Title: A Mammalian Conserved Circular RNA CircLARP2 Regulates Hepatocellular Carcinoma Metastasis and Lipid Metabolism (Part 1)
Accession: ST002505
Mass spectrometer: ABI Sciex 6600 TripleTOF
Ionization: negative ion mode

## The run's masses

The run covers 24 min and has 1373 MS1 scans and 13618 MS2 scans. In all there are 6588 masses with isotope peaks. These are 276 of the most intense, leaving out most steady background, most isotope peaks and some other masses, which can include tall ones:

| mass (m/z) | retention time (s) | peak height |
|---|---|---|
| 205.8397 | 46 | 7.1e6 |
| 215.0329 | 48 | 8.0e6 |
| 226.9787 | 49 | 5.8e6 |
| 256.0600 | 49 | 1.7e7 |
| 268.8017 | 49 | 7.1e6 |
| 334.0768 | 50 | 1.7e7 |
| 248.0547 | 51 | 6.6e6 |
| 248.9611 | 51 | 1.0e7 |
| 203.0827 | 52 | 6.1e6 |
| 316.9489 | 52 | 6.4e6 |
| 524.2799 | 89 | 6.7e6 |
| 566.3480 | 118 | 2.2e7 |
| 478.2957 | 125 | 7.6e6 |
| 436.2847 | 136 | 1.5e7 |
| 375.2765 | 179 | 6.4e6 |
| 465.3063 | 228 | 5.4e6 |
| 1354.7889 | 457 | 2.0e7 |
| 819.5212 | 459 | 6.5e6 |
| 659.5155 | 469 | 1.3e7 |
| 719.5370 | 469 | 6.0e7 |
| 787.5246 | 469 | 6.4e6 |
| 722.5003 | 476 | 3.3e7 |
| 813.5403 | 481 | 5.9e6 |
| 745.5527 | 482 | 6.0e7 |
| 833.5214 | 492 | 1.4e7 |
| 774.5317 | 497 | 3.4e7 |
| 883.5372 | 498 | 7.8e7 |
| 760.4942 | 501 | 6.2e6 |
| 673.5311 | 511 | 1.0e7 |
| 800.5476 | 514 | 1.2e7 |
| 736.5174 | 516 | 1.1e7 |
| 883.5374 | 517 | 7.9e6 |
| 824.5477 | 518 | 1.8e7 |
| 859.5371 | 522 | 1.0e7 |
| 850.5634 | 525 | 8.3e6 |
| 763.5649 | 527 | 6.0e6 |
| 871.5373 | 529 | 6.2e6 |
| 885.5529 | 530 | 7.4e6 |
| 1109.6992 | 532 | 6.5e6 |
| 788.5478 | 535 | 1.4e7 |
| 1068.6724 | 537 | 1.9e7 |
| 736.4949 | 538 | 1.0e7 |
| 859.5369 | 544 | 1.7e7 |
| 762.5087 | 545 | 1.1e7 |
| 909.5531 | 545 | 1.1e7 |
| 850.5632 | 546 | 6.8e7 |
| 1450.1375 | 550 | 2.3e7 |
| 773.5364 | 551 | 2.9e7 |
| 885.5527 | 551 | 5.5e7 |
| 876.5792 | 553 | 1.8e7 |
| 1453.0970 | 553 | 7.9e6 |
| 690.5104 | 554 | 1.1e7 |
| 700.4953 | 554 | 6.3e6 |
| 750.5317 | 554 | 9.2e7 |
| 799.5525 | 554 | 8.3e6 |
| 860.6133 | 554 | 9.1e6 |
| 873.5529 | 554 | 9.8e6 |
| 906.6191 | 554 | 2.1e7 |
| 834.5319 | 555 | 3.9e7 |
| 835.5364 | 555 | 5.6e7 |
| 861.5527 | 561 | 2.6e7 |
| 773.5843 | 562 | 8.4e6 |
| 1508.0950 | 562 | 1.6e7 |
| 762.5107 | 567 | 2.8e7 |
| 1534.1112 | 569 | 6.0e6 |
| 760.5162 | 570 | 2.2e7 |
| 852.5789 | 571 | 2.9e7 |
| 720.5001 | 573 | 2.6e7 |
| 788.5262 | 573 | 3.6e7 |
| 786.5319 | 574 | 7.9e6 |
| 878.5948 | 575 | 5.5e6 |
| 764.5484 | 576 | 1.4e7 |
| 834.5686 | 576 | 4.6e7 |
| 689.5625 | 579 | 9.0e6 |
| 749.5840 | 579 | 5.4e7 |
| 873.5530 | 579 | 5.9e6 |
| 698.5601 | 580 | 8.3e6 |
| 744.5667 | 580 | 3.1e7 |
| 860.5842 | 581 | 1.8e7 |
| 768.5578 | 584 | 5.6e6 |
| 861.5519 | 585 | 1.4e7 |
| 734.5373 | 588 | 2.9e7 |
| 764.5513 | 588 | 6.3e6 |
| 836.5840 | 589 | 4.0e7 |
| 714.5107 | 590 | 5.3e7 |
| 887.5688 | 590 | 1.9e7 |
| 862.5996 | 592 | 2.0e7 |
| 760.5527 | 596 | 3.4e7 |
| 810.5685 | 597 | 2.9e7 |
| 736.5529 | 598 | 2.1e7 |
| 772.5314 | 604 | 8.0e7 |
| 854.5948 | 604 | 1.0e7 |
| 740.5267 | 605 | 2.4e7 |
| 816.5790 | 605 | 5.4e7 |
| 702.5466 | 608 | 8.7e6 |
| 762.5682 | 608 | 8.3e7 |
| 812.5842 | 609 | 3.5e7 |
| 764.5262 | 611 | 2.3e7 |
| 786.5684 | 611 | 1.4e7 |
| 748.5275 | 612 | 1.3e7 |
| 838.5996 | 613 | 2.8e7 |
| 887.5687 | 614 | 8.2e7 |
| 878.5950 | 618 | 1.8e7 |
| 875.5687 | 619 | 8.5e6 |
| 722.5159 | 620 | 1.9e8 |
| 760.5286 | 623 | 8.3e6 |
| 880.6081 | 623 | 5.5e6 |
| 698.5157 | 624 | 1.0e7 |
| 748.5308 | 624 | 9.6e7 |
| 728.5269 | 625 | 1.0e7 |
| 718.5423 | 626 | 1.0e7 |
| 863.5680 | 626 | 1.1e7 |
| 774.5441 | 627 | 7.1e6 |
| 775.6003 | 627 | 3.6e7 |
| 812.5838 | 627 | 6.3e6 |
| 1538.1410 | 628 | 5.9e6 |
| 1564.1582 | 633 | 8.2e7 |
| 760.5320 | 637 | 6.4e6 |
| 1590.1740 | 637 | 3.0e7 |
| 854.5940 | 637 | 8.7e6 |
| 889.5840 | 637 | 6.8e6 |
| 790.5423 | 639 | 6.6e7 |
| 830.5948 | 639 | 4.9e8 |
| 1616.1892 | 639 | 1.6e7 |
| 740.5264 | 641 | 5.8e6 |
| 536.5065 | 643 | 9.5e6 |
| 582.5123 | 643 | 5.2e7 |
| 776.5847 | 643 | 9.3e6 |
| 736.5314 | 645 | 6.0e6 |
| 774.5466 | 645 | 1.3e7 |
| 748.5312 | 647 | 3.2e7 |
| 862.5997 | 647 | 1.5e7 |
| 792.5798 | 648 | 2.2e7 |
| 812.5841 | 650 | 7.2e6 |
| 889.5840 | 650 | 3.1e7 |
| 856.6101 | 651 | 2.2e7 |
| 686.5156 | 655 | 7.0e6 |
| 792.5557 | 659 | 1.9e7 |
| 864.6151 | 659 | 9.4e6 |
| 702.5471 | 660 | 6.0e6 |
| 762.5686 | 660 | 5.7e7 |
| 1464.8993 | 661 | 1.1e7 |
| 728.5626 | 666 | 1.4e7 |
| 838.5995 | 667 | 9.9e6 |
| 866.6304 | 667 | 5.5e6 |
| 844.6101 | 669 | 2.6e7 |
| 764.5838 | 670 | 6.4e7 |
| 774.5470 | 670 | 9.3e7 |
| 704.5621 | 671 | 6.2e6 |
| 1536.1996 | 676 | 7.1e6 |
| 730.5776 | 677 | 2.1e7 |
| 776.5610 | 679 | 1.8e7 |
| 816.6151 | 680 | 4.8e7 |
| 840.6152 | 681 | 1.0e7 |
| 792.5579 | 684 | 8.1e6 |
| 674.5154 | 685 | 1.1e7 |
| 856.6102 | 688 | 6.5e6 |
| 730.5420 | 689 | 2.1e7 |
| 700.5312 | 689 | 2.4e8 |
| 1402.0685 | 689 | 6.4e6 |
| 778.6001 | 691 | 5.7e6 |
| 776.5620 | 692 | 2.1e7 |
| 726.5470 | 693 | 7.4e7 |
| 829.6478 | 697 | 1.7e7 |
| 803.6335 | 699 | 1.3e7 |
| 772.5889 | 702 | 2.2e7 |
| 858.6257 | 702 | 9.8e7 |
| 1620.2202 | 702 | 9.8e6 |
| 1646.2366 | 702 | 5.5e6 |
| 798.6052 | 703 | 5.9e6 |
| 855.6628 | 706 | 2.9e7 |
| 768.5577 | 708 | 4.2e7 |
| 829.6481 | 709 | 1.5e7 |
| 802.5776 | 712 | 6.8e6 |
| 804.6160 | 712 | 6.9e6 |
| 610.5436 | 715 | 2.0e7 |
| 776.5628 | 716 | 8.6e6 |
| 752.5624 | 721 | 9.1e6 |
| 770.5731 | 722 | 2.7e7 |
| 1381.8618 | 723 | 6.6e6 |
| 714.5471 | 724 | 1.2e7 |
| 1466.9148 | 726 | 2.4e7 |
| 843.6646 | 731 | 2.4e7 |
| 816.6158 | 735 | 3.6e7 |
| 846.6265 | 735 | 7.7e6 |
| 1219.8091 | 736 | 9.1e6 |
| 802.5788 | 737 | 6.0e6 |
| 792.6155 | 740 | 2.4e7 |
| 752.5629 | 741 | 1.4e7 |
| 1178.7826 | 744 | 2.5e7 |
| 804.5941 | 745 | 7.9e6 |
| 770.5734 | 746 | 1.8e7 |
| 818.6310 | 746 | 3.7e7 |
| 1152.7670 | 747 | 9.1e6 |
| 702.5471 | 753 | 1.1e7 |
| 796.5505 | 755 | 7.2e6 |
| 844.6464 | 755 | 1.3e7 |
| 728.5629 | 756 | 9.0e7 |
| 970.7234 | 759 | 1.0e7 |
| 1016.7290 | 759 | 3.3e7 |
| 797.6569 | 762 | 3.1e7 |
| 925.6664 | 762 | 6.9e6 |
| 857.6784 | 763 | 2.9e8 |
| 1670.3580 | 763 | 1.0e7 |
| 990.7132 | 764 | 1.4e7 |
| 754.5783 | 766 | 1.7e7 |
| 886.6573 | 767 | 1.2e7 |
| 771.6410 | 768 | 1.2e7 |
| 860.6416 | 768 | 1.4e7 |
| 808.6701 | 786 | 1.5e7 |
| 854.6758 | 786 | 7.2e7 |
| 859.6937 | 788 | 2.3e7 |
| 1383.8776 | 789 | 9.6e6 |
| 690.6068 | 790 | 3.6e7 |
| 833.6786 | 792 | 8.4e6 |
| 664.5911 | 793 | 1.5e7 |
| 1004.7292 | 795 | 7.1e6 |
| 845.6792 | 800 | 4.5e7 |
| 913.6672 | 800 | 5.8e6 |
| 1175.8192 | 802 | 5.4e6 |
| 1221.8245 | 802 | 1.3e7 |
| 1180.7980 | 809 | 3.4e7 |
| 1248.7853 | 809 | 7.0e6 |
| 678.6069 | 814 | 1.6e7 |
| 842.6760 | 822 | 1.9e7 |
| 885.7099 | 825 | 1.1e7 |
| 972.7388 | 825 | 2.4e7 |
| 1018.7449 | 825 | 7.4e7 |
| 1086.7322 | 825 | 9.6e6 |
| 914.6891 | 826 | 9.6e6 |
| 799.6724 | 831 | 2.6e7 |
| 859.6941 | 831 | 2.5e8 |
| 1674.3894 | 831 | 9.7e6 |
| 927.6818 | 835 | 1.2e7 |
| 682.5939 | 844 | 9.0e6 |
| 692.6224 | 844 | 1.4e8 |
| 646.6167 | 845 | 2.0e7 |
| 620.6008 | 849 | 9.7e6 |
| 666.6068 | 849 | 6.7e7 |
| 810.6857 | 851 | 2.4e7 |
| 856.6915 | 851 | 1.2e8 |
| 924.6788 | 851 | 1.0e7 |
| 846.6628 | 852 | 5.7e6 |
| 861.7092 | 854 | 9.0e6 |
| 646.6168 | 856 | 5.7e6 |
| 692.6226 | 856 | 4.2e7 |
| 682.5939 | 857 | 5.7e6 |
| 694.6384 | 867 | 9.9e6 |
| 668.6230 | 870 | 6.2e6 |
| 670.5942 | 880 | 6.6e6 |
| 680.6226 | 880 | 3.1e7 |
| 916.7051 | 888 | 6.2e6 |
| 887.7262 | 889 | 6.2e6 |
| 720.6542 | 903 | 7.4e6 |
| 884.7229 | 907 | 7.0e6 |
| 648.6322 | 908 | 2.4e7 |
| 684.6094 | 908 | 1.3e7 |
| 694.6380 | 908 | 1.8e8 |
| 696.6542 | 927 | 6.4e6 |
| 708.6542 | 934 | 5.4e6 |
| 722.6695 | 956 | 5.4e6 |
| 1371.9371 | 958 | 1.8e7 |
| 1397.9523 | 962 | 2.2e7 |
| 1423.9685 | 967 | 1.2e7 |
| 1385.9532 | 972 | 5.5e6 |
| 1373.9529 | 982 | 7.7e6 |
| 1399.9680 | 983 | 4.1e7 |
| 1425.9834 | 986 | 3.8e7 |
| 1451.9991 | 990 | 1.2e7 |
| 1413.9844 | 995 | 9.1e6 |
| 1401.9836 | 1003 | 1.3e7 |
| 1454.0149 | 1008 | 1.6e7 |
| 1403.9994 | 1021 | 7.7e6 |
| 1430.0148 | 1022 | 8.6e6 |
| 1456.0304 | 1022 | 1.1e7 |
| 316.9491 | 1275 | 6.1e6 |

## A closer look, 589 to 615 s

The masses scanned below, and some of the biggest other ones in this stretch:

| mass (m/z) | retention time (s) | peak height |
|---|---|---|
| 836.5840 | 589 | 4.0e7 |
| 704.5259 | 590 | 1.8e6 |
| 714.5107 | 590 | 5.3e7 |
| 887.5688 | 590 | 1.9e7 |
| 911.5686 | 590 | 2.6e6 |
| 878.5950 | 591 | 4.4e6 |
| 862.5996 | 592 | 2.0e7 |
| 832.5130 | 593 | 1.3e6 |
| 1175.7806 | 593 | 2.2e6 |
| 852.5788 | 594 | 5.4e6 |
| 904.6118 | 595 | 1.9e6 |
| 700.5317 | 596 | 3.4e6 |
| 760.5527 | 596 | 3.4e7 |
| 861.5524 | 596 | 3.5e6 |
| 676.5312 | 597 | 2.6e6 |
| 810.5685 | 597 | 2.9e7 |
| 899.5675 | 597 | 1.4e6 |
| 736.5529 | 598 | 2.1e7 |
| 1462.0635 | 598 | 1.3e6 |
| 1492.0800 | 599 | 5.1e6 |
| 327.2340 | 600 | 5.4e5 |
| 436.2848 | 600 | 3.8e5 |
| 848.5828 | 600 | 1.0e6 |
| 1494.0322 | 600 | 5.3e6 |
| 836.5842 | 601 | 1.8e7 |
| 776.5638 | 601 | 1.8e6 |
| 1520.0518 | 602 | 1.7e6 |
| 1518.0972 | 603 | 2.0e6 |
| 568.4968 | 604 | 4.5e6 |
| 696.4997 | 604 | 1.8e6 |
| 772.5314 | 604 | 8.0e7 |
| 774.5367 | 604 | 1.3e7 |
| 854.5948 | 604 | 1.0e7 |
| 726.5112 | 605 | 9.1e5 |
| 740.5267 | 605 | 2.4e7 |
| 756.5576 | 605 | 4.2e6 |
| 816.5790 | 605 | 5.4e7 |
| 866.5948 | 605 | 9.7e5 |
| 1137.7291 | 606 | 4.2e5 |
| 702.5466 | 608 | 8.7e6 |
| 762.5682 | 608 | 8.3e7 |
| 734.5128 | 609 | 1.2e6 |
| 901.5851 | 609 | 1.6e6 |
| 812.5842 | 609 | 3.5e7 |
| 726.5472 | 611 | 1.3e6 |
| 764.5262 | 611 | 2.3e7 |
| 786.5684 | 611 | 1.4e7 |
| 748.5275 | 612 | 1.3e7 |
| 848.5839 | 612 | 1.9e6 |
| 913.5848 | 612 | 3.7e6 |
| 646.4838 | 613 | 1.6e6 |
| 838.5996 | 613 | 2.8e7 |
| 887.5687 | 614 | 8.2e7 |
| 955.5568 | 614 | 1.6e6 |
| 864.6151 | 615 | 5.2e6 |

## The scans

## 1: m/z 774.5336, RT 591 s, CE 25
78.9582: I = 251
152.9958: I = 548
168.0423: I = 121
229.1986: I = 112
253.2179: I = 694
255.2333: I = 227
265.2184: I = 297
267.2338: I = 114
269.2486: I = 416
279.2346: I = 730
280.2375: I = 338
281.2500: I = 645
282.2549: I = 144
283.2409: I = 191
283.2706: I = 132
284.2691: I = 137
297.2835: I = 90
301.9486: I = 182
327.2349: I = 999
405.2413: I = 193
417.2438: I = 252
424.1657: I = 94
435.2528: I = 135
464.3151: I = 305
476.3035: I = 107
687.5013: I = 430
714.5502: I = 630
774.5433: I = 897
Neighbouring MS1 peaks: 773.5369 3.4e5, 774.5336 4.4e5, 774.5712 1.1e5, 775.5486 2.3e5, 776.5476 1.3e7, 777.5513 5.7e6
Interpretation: Fragments are those of a phosphatidylserine. Mass fits PS 17:0_18:1, C41H78NO10P, as [M-H]-.
Peak formulas, by exact mass: 152.9958 = C3H6O5P-; 253.2179 = C16H29O2-; 255.2333 = C16H31O2-; 265.2184 = C17H29O2-; 267.2338 = C17H31O2-; 269.2486 = C17H33O2-; 279.2346 = C18H31O2-; 281.2500 = C18H33O2-; 327.2349 = C22H31O2-; 405.2413 = C20H38O6P-; 417.2438 = C28H33O3-; 435.2528 = C21H40O7P-; 464.3151 = C23H47NO6P-

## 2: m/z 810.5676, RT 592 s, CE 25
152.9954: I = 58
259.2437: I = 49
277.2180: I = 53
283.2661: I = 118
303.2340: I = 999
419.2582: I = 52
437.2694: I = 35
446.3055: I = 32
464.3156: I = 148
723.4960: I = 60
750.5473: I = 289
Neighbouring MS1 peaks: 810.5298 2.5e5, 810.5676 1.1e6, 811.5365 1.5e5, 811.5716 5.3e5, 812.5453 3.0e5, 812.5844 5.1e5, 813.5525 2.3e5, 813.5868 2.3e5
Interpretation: Ion C45H81NO9P-, likely [M+HCOO]- of C44H80NO7P; structure open. Likely class: Glycerophospholipids.
Peak formulas, by exact mass: 152.9954 = C3H6O5P-; 259.2437 = C19H31-; 277.2180 = C18H29O2-; 283.2661 = C18H35O2-; 303.2340 = C20H31O2-; 419.2582 = C21H40O6P-; 464.3156 = C23H47NO6P-; 750.5473 = C43H77NO7P- (loss of C2H4O2)

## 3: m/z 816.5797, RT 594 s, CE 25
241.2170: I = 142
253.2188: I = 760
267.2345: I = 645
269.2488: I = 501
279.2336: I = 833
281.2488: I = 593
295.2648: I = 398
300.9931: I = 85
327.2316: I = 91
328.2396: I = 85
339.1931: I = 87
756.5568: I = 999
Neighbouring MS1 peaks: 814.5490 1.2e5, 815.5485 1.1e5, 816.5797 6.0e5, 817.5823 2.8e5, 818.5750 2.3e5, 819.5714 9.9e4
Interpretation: phosphatidylcholine; PC 35:2; C43H82NO8P; [M+HCOO]-.
Peak formulas, by exact mass: 241.2170 = C15H29O2-; 253.2188 = C16H29O2-; 267.2345 = C17H31O2-; 269.2488 = C17H33O2-; 279.2336 = C18H31O2-; 281.2488 = C18H33O2-; 295.2648 = C19H35O2-; 327.2316 = C15H36O5P-; 756.5568 = C42H79NO8P- (loss of C2H4O2)

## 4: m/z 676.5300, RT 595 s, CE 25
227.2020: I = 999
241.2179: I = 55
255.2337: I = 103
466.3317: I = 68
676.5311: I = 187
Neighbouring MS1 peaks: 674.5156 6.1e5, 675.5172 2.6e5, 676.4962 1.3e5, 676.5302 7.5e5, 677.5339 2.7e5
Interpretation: Lipid PE O-32:0 (C37H76NO7P, [M-H]-); chains and positions are not fixed.
Peak formulas, by exact mass: 227.2020 = C14H27O2-; 241.2179 = C15H29O2-; 255.2337 = C16H31O2-; 466.3317 = C23H49NO6P-; 676.5311 = C37H75NO7P- precursor

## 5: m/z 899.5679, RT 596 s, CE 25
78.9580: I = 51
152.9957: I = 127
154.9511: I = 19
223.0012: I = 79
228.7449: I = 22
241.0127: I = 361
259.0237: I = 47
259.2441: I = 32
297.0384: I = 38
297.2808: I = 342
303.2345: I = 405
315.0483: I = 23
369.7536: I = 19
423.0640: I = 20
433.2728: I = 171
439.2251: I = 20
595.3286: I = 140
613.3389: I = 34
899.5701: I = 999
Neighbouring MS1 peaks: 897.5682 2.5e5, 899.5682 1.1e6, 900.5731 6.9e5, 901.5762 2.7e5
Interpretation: PI 19:0_20:4, C48H85O13P, [M-H]-; phosphatidylinositol by its class-specific fragments.
Peak formulas, by exact mass: 152.9957 = C3H6O5P-; 223.0012 = C6H8O7P-; 241.0127 = C6H10O8P-; 259.0237 = C6H12O9P-; 259.2441 = C19H31-; 297.0384 = C9H14O9P-; 297.2808 = C19H37O2-; 303.2345 = C20H31O2-; 433.2728 = C22H42O6P-; 595.3286 = C28H52O11P-; 613.3389 = C28H54O12P-; 899.5701 = C48H84O13P- precursor

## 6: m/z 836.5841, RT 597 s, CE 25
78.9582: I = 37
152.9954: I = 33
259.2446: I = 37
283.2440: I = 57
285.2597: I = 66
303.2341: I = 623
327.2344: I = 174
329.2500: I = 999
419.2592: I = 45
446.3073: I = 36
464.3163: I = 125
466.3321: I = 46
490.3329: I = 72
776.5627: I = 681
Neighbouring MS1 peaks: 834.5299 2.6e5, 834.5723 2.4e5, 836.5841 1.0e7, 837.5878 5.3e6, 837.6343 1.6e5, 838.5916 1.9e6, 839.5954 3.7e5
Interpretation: Tentatively the lipid PC O-38:6 (C46H82NO7P, [M+HCOO]-).
Peak formulas, by exact mass: 283.2440 = C21H31-; 285.2597 = C21H33-; 303.2341 = C20H31O2-; 327.2344 = C22H31O2-; 329.2500 = C22H33O2-; 464.3163 = C23H47NO6P-; 466.3321 = C23H49NO6P-; 490.3329 = C25H49NO6P-; 776.5627 = C45H79NO7P- (loss of C2H4O2)

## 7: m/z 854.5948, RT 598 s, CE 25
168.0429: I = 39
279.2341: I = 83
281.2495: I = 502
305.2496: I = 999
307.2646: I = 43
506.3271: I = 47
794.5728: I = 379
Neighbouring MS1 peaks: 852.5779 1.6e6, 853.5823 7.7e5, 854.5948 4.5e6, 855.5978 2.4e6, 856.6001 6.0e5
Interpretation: [M+HCOO]- of PC 18:1_20:3, C46H84NO8P (rule-based lipid annotation). Double-bond positions are not determined.
Peak formulas, by exact mass: 279.2341 = C18H31O2-; 281.2495 = C18H33O2-; 305.2496 = C20H33O2-; 307.2646 = C20H35O2-; 506.3271 = C25H49NO7P-; 794.5728 = C45H81NO8P- (loss of C2H4O2)

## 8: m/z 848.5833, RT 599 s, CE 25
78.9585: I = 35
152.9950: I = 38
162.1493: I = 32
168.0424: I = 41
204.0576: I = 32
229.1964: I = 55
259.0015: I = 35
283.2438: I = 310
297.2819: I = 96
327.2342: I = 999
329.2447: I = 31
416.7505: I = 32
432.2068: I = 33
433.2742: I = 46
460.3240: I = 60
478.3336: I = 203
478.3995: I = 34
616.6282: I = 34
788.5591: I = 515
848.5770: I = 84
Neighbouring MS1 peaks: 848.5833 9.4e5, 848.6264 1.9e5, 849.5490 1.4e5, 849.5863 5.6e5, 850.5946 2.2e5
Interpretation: Ion C48H83NO9P-, likely [M+HCOO]- of C47H82NO7P; structure open. Likely class: Glycerophospholipids.
Peak formulas, by exact mass: 229.1964 = C17H25-; 283.2438 = C21H31-; 327.2342 = C22H31O2-; 433.2742 = C22H42O6P-; 460.3240 = C31H42NO2-; 478.3336 = C31H44NO3-; 848.5770 = C48H83NO9P- precursor

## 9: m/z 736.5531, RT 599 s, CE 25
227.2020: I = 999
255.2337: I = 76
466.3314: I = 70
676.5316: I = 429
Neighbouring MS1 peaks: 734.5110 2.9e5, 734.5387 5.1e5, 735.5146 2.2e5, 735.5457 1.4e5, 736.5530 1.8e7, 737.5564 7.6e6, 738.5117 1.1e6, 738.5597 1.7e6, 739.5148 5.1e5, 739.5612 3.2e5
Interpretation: Composition C39H79NO9P-; not identified further. Likely class: Glycerophospholipids.
Peak formulas, by exact mass: 227.2020 = C14H27O2-; 255.2337 = C16H31O2-; 466.3314 = C23H49NO6P-; 676.5316 = C37H75NO7P- (loss of C2H4O2)

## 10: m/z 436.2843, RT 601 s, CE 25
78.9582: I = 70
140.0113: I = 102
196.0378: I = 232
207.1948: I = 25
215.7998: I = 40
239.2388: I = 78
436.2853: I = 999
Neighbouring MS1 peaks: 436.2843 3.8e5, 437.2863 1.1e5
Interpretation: Composition C21H43NO6P-; not identified further. Likely class: Glycerophospholipids. May be an in-source fragment.
Peak formulas, by exact mass: 140.0113 = C2H7NO4P-; 196.0378 = C5H11NO5P-; 239.2388 = C16H31O-; 436.2853 = C21H43NO6P- precursor

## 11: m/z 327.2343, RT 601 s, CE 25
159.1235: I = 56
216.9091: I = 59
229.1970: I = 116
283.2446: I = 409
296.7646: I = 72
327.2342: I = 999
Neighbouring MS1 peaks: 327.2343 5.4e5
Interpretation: Elutes with scan 6, which has this ion among its fragments, so it may be a piece broken off in the ion source. Going by this scan only: Composition C22H31O2-; not identified further. May be an in-source fragment.
Peak formulas, by exact mass: 229.1970 = C17H25- (loss of C5H6O2); 283.2446 = C21H31- (loss of CO2); 327.2342 = C22H31O2- precursor

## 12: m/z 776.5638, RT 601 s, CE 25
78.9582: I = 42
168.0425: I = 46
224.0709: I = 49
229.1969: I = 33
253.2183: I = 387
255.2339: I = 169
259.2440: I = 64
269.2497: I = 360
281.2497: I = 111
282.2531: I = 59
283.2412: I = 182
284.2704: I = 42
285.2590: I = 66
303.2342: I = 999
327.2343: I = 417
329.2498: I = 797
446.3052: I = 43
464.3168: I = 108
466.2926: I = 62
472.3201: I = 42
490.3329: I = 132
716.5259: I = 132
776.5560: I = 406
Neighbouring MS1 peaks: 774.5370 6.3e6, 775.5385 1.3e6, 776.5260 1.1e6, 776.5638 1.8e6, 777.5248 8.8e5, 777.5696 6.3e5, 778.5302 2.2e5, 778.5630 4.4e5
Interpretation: Ion C45H79NO7P-, likely [M-H]- of C45H80NO7P; structure open.
Peak formulas, by exact mass: 224.0709 = C7H15NO5P-; 253.2183 = C16H29O2-; 255.2339 = C16H31O2-; 259.2440 = C19H31-; 269.2497 = C17H33O2-; 281.2497 = C18H33O2-; 285.2590 = C21H33-; 303.2342 = C20H31O2-; 327.2343 = C22H31O2-; 329.2498 = C22H33O2-; 446.3052 = C23H45NO5P-; 464.3168 = C23H47NO6P-; 472.3201 = C25H47NO5P-; 490.3329 = C25H49NO6P-; 776.5560 = C45H79NO7P- precursor

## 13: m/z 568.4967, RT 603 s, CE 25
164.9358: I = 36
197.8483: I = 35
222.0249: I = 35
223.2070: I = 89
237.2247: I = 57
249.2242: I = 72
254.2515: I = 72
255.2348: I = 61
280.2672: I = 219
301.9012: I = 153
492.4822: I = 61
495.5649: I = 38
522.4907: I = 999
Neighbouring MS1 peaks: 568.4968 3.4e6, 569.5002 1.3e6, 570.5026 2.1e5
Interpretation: Composition C34H66NO5-; not identified further. Likely class: Sphingolipids. This scan alone may not settle the call.
Peak formulas, by exact mass: 223.2070 = C15H27O-; 522.4907 = C33H64NO3- (loss of CH2O2)

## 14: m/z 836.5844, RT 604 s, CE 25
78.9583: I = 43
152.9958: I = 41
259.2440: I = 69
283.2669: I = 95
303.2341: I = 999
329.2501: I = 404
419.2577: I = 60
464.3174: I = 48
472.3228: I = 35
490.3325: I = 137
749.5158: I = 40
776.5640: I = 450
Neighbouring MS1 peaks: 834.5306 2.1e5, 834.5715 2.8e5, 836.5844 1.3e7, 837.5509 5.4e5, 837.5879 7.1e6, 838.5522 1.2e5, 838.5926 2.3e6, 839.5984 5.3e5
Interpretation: Tentatively the lipid PC O-38:6 (C46H82NO7P, [M+HCOO]-).
Peak formulas, by exact mass: 152.9958 = C3H6O5P-; 259.2440 = C19H31-; 303.2341 = C20H31O2-; 329.2501 = C22H33O2-; 419.2577 = C21H40O6P-; 464.3174 = C23H47NO6P-; 490.3325 = C25H49NO6P-; 776.5640 = C45H79NO7P- (loss of C2H4O2)

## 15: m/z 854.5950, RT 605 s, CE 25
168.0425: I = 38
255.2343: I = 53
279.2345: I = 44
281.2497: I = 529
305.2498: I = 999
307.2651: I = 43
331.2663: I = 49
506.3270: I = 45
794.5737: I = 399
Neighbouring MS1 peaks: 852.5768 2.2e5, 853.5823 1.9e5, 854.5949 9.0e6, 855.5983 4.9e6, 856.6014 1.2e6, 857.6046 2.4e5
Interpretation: Lipid: PC 18:1_20:3 (C46H84NO8P, [M+HCOO]-). Chain lengths come from the fragments; sn-positions and double-bond positions are open.
Peak formulas, by exact mass: 255.2343 = C16H31O2-; 279.2345 = C18H31O2-; 281.2497 = C18H33O2-; 305.2498 = C20H33O2-; 307.2651 = C20H35O2-; 506.3270 = C25H49NO7P-; 794.5737 = C45H81NO8P- (loss of C2H4O2)

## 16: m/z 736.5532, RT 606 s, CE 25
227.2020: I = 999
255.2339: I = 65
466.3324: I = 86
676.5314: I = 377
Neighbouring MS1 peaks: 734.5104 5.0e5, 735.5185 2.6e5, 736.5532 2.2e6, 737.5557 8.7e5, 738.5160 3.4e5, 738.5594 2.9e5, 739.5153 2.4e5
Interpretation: Probably PC O-30:0, C38H78NO7P, as [M+HCOO]-.
Peak formulas, by exact mass: 227.2020 = C14H27O2-; 255.2339 = C16H31O2-; 466.3324 = C23H49NO6P-; 676.5314 = C37H75NO7P- (loss of C2H4O2)

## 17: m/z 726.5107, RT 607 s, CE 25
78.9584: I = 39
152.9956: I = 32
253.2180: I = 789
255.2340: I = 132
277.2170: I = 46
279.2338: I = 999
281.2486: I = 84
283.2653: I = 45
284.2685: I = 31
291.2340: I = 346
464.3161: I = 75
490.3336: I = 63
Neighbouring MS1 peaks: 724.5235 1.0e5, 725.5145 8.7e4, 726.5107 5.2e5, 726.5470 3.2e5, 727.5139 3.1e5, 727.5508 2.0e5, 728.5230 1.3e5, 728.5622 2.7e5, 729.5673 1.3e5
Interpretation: [M-H]- of PE 16:0_19:3, C40H74NO8P (rule-based lipid annotation). Double-bond positions are not determined.
Peak formulas, by exact mass: 253.2180 = C16H29O2-; 255.2340 = C16H31O2-; 279.2338 = C18H31O2-; 281.2486 = C18H33O2-; 283.2653 = C18H35O2-; 291.2340 = C19H31O2-; 464.3161 = C23H47NO6P-

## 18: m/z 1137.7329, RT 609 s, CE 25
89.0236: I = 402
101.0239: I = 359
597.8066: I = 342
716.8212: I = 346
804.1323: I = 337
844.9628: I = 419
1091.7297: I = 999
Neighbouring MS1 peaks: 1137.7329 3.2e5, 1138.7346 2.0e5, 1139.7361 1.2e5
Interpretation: Ion formula probably C57H105N2O20-. This scan alone may not settle the call.

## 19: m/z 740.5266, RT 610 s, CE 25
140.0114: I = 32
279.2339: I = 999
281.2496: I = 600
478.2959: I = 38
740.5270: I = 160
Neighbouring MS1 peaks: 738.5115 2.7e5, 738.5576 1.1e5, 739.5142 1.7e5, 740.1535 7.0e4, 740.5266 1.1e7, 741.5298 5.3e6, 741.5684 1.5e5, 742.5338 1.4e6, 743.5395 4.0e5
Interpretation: Level 3: PE 18:1_18:2 | C41H76NO8P | [M-H]-.
Peak formulas, by exact mass: 279.2339 = C18H31O2-; 281.2496 = C18H33O2-; 740.5270 = C41H75NO8P- precursor

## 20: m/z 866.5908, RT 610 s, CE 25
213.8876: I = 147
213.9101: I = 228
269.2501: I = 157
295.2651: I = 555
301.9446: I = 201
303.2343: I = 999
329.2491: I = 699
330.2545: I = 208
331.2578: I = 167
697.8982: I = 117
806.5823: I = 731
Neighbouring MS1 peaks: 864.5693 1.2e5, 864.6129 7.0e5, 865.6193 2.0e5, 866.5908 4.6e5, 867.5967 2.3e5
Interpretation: Ion formula probably C48H85NO10P-.
Peak formulas, by exact mass: 269.2501 = C17H33O2-; 295.2651 = C19H35O2-; 303.2343 = C20H31O2-; 329.2491 = C22H33O2-

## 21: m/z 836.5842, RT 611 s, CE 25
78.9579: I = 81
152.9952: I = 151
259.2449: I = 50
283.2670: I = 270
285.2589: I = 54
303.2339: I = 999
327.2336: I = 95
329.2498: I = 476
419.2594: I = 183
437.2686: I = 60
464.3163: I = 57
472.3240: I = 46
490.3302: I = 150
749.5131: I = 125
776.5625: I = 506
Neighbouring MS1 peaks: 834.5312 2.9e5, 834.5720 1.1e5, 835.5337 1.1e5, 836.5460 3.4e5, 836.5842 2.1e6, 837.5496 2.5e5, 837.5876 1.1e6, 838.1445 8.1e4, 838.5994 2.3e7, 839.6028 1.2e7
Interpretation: Tentatively the lipid PC O-38:6 (C46H82NO7P, [M+HCOO]-).
Peak formulas, by exact mass: 259.2449 = C19H31-; 285.2589 = C21H33-; 303.2339 = C20H31O2-; 327.2336 = C22H31O2-; 329.2498 = C22H33O2-; 419.2594 = C28H35O3-; 437.2686 = C21H42O7P-; 464.3163 = C23H47NO6P-; 490.3302 = C29H46O6-•; 749.5131 = C43H74O8P- (loss of C4H9NO); 776.5625 = C45H79NO7P- (loss of C2H4O2)

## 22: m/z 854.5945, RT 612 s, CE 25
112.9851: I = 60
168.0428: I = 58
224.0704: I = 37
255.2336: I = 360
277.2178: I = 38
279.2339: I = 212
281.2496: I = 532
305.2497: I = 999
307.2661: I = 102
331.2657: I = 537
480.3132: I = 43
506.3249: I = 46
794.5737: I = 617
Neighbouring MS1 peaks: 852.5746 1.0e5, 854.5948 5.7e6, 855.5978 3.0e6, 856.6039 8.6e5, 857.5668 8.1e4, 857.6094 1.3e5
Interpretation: [M+HCOO]- of PC 38:4, C46H84NO8P (rule-based lipid annotation).
Peak formulas, by exact mass: 168.0428 = C4H11NO4P-; 255.2336 = C16H31O2-; 279.2339 = C18H31O2-; 281.2496 = C18H33O2-; 305.2497 = C20H33O2-; 307.2661 = C20H35O2-; 331.2657 = C22H35O2-; 794.5737 = C45H81NO8P- (loss of C2H4O2)

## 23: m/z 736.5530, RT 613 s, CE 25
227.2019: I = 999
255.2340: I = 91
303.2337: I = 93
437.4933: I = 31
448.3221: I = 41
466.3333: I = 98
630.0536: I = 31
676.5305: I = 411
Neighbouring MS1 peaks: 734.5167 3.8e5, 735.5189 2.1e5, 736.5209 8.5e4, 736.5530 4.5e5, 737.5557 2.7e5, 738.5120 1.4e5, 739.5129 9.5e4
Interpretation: Probably PC O-30:0, C38H78NO7P, as [M+HCOO]-.
Peak formulas, by exact mass: 227.2019 = C14H27O2-; 255.2340 = C16H31O2-; 303.2337 = C20H31O2-; 448.3221 = C23H47NO5P-; 676.5305 = C37H75NO7P- (loss of C2H4O2)

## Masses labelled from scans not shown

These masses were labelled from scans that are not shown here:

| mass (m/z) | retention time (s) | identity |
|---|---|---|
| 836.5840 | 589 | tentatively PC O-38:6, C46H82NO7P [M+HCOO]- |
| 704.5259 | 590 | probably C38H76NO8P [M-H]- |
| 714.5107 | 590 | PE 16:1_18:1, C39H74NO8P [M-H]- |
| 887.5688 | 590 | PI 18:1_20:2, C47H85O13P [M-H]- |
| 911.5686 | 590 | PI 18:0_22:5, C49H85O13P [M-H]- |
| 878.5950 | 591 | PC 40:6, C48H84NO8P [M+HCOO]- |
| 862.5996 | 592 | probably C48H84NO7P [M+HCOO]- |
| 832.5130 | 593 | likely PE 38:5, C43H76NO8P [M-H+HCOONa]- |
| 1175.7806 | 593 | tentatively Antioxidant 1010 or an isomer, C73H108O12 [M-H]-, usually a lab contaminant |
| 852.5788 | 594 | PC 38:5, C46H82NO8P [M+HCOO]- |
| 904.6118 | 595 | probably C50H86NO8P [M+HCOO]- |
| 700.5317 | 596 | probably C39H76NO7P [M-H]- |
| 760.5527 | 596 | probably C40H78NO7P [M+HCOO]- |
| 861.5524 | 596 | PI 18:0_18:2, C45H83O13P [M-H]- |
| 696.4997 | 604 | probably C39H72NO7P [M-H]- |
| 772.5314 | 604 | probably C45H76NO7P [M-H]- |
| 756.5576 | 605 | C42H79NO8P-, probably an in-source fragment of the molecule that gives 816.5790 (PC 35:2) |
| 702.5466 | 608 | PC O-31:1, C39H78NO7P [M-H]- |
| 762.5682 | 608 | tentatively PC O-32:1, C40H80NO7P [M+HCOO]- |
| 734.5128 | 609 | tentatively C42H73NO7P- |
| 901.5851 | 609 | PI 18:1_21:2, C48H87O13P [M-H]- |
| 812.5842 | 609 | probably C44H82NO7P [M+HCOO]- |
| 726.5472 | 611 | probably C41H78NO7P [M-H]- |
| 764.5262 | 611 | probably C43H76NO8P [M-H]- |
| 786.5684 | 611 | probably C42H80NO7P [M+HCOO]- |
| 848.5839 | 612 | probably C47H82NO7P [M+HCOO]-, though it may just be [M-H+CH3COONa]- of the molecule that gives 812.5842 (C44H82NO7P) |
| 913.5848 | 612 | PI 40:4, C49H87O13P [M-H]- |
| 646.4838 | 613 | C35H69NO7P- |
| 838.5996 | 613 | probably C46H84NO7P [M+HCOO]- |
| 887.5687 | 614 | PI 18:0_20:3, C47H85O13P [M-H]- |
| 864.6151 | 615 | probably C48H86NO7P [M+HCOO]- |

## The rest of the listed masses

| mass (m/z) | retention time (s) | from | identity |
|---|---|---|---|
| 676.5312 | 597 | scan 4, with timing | PE O-32:0, C37H76NO7P [M-H]-, though it may just be an in-source fragment of the molecule that gives 736.5529 (likely PC O-30:0) |
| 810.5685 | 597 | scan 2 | probably C44H80NO7P [M+HCOO]- |
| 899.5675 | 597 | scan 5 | PI 19:0_20:4, C48H85O13P [M-H]- |
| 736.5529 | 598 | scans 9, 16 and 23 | likely PC O-30:0, C38H78NO7P [M+HCOO]- |
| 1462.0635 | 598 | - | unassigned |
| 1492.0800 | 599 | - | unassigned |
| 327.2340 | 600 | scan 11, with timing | C22H31O2-, probably an in-source fragment of the molecule that gives 836.5842 (tentatively PC O-38:6) |
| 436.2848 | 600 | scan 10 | C21H43NO6P- |
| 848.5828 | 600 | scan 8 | probably C47H82NO7P [M+HCOO]- |
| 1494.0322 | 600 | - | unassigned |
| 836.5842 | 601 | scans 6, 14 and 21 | tentatively PC O-38:6, C46H82NO7P [M+HCOO]- |
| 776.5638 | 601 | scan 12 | probably C45H80NO7P [M-H]- |
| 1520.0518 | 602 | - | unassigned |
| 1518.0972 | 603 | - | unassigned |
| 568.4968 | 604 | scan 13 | probably C34H66NO5- |
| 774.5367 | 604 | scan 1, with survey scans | probably an isotope peak of 772.5314, and not the ion that its scan alone suggests |
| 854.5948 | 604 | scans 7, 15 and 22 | PC 18:1_20:3, C46H84NO8P [M+HCOO]- |
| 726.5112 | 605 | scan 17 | PE 16:0_19:3, C40H74NO8P [M-H]- |
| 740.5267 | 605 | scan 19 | PE 18:1_18:2, C41H76NO8P [M-H]- |
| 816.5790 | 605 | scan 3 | PC 35:2, C43H82NO8P [M+HCOO]- |
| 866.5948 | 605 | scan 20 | tentatively C48H85NO10P- |
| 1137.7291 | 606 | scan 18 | tentatively C57H105N2O20- |
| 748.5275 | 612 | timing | probably [M+Na-2H]- of the molecule that gives 726.5472 (C41H78NO7P) |
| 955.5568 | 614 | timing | probably [M-H+HCOONa]- of the molecule that gives 887.5687 (PI 18:0_20:3) |

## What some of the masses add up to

- At 601 s, 2 masses probably come from one molecule, tentatively PC O-38:6 (C46H82NO7P): 836.5842 [M+HCOO]- and 327.2340 fragment.
- At 605 s, 2 masses probably come from one molecule, PC 35:2 (C43H82NO8P): 816.5790 [M+HCOO]- and 756.5576 fragment.
- At 611 s, 2 masses probably come from one molecule, C41H78NO7P: 726.5472 [M-H]- and 748.5275 [M+Na-2H]-.
- At 614 s, 2 masses probably come from one molecule, PI 18:0_20:3 (C47H85O13P): 887.5687 [M-H]- and 955.5568 [M-H+HCOONa]-.